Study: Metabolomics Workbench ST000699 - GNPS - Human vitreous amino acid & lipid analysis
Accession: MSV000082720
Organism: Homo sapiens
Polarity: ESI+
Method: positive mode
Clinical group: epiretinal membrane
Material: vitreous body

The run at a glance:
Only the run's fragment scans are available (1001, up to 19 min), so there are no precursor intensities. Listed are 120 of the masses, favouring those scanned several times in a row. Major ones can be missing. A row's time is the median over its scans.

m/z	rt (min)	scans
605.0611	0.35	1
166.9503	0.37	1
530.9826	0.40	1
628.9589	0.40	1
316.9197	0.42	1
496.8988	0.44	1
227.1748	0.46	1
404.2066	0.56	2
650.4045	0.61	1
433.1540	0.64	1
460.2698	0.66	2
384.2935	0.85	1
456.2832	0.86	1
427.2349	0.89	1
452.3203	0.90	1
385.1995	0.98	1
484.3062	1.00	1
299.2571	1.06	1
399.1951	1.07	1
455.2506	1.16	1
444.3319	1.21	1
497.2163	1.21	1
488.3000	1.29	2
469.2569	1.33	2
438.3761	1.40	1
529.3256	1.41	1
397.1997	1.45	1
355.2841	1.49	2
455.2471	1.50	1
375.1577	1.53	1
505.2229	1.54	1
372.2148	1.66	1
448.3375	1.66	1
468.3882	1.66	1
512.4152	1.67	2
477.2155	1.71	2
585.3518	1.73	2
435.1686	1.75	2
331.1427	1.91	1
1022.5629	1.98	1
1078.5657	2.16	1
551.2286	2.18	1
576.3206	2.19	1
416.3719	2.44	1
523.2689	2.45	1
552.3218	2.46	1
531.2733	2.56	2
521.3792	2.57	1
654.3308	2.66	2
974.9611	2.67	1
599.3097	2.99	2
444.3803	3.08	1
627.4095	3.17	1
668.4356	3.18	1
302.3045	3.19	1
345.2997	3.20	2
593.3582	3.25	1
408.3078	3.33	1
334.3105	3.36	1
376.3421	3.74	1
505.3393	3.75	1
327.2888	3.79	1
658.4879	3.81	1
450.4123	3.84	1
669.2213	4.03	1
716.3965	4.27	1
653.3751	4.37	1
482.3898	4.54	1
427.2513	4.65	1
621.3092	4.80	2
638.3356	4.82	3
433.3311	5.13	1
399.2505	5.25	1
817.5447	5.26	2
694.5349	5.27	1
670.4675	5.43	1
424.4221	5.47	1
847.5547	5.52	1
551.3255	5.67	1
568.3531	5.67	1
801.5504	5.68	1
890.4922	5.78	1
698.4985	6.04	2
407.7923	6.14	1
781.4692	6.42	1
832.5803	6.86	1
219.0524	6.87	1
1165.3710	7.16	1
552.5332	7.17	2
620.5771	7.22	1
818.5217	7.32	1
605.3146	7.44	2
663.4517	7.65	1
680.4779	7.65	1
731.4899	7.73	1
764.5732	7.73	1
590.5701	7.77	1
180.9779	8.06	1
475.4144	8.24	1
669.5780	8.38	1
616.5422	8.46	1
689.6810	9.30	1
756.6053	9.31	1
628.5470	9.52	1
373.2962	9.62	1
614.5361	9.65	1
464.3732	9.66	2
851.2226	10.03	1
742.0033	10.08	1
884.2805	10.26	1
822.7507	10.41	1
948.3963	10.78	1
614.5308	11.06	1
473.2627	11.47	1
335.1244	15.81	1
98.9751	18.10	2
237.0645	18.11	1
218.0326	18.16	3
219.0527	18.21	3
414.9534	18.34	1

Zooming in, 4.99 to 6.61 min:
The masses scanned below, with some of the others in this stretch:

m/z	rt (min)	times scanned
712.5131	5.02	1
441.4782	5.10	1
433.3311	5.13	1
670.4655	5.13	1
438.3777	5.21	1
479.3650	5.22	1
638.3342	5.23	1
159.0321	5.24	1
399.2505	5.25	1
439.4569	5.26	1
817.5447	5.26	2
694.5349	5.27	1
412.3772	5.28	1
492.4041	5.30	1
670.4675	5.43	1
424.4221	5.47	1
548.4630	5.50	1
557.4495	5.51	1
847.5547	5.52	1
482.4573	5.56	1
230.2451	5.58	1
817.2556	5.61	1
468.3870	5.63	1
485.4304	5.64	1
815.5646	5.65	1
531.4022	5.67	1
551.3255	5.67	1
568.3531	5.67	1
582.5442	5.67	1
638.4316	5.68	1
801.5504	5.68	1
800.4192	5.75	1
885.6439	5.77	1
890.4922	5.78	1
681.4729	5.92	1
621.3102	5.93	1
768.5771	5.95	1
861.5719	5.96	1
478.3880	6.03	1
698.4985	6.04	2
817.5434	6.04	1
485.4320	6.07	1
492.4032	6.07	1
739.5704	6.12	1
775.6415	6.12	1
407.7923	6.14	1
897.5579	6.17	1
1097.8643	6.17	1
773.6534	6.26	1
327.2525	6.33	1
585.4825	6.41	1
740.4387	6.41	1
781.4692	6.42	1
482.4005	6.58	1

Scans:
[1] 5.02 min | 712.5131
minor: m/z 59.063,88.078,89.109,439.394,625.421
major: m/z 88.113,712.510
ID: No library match. Formula: undetermined. By mass alone: 89.109 C4H13N2+, 88.113 C5H14N+.

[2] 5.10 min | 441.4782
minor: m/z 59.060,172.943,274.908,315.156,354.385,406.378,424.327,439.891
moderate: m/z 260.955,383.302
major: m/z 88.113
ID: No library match. Ranked ion formulas (unconfirmed): C28H61N2O+, score 0.10. By mass alone: 88.113 C5H14N+.

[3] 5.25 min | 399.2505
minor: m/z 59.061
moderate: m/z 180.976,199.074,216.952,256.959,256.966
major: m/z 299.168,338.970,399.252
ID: Tentative composition C18H40O7P+.

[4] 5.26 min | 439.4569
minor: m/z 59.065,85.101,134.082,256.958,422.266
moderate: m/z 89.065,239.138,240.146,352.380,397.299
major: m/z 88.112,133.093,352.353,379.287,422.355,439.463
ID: Tentative composition C28H59N2O+. A better scan would help confirm this.

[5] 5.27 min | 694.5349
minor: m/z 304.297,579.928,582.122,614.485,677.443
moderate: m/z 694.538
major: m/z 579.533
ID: Tentative composition C37H77NO8P+. A better scan would help confirm this.

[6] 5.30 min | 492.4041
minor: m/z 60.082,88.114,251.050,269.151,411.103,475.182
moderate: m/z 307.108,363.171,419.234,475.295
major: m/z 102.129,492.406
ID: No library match. Ranked ion formulas (unconfirmed): C30H54NO4+, score 0.43. By mass alone: 102.129 C6H16N+.

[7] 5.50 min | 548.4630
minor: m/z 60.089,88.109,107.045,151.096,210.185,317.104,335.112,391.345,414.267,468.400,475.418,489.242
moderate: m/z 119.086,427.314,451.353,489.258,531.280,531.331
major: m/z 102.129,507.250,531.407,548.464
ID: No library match. Formula: undetermined. By mass alone: 119.086 C9H11+, 102.129 C6H16N+.

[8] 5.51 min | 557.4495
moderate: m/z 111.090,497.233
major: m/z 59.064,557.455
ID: Tentative composition C31H61N2O6+. Another ion of the same compound would help confirm this.

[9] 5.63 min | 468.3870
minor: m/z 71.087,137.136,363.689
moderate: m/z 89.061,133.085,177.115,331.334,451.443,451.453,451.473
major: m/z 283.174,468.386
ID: Tentative composition C24H54NO7+. (p = 0.63).
Possible structures for C24H50O7 [M+NH4]+ (probability): Hexaethylene glycol monododecyl ether, CCCCCCCCCCCCOCCOCCOCCOCCOCCOCCO 0.46 | none of these 0.54
Peak formulas, by exact mass: 71.087 = C5H11+ | 283.174 = C12H27O7+ | 468.386 = precursor

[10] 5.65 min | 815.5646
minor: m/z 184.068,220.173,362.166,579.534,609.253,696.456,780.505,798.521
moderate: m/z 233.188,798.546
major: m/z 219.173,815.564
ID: Tentative composition C49H75N4O6+. (p = 0.59).
Peak formulas, by exact mass: 233.188 = C11H25N2O3+ | 362.166 = C25H20N3+ | 798.546 = C49H72N3O6+ | 815.564 = precursor

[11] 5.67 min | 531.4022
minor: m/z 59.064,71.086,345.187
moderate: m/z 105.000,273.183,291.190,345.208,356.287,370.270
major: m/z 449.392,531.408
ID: Tentative composition C30H59O5S+. A better scan would help confirm this.

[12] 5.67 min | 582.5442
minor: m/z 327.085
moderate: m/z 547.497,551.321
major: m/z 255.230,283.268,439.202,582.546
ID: Tentative composition C36H72NO4+.

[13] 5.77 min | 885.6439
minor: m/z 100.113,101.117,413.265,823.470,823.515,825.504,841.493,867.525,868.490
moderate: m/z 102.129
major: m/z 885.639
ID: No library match. Formula: undetermined. By mass alone: 102.129 C6H16N+, 100.113 C6H14N+.

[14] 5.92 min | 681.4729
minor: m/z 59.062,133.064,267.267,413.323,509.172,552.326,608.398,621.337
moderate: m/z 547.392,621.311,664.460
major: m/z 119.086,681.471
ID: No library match. Formula: undetermined. By mass alone: 119.086 C9H11+, 59.062 C2H7N2+.

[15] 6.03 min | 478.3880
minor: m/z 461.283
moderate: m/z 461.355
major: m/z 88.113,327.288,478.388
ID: Tentative composition C29H52NO4+. (p = 0.60).
Peak formulas, by exact mass: 88.113 = C5H14N+ | 327.288 = C20H39O3+ | 478.388 = precursor

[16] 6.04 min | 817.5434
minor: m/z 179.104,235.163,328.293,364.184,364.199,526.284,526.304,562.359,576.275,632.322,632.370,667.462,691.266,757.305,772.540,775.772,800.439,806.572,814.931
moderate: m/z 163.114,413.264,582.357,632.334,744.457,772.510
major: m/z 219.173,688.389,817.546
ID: Tentative composition C48H73N4O7+. A better scan would help confirm this. (p = 0.60).
Peak formulas, by exact mass: 179.104 = C6H15N2O4+ | 328.293 = C18H38N3O2+ | 413.264 = C21H37N2O6+ | 576.275 = C32H38N3O7+ | 632.334 = C36H46N3O7+ | 632.370 = C37H50N3O6+ | 744.457 = C44H62N3O7+ | 817.546 = precursor

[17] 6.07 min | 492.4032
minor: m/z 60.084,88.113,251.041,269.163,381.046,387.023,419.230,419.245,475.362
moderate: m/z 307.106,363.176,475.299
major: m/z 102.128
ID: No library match. Ranked ion formulas (unconfirmed): C30H54NO4+, score 0.24. By mass alone: 102.128 C6H16N+.

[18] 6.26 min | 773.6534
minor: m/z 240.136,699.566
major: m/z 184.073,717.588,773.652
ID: C44H90N2O6P+; most likely C44H89N2O6P as [M+H]+. No structure assigned. (p = 0.82).
Peak formulas, by exact mass: 184.073 = C5H15NO4P+ | 240.136 = C9H23NO4P+ | 717.588 = C40H82N2O6P+ | 773.652 = precursor

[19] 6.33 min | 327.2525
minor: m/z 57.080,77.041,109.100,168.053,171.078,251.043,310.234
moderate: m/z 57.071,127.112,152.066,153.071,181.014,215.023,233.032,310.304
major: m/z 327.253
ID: Tentative composition C19H35O4+. The call may need more than this one scan.

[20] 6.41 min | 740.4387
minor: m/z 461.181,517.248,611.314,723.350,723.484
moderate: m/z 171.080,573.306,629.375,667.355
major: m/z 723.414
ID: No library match. Formula: undetermined. Mass differences fit NH3 to 723.414.

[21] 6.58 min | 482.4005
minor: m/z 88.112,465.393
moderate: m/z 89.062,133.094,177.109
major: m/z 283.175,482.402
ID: C25H56NO7+; most likely C25H52O7 as [M+NH4]+. No structure assigned.

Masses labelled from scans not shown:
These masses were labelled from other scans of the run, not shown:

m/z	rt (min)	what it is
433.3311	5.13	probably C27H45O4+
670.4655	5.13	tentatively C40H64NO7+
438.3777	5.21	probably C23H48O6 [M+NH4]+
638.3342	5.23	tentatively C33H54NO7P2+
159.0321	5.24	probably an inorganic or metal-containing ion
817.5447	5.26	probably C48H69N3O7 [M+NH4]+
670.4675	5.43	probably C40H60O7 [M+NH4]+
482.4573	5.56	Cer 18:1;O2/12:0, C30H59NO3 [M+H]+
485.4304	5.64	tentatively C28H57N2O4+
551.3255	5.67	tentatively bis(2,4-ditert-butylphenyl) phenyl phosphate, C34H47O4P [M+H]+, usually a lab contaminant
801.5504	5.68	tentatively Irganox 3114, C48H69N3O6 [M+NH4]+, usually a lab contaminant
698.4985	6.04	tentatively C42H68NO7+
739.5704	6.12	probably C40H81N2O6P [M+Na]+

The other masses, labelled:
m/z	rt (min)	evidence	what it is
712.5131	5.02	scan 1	no label
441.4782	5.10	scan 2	no label
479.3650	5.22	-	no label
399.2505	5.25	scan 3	tentatively C18H40O7P+
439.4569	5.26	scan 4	tentatively C28H59N2O+
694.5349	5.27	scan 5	tentatively C37H77NO8P+
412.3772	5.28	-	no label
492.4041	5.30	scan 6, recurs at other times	no label (perhaps background, or a peak's tail)
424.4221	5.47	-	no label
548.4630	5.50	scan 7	no label
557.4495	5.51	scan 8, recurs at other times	tentatively C31H61N2O6+ (perhaps background, or a peak's tail)
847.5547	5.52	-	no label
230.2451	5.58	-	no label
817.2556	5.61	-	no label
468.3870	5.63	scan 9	tentatively C24H54NO7+
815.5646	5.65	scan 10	tentatively C49H75N4O6+
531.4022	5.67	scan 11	tentatively C30H59O5S+
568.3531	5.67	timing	probably [M+NH4]+ of the molecule that gives 551.3255 (tentatively bis(2,4-ditert-butylphenyl) phenyl phosphate), usually a lab contaminant
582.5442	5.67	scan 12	tentatively C36H72NO4+
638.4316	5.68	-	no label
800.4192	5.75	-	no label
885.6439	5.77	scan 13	no label
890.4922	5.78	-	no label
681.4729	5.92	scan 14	no label
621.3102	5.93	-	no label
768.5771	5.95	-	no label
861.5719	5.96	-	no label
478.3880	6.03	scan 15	tentatively C29H52NO4+
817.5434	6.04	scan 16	tentatively C48H73N4O7+
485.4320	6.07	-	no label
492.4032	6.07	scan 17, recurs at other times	no label (perhaps background, or a peak's tail)
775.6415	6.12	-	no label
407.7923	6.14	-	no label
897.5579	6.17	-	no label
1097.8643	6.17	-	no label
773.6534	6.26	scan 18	probably C44H89N2O6P [M+H]+
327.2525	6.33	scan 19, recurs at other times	tentatively C19H35O4+ (perhaps background, or a peak's tail)
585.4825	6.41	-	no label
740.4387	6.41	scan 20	no label
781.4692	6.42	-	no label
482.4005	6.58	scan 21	probably C25H52O7 [M+NH4]+

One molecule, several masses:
- At 5.67 min, 2 masses probably come from one molecule, tentatively bis(2,4-ditert-butylphenyl) phenyl phosphate (C34H47O4P), usually a lab contaminant: 551.3255 [M+H]+ and 568.3531 [M+NH4]+.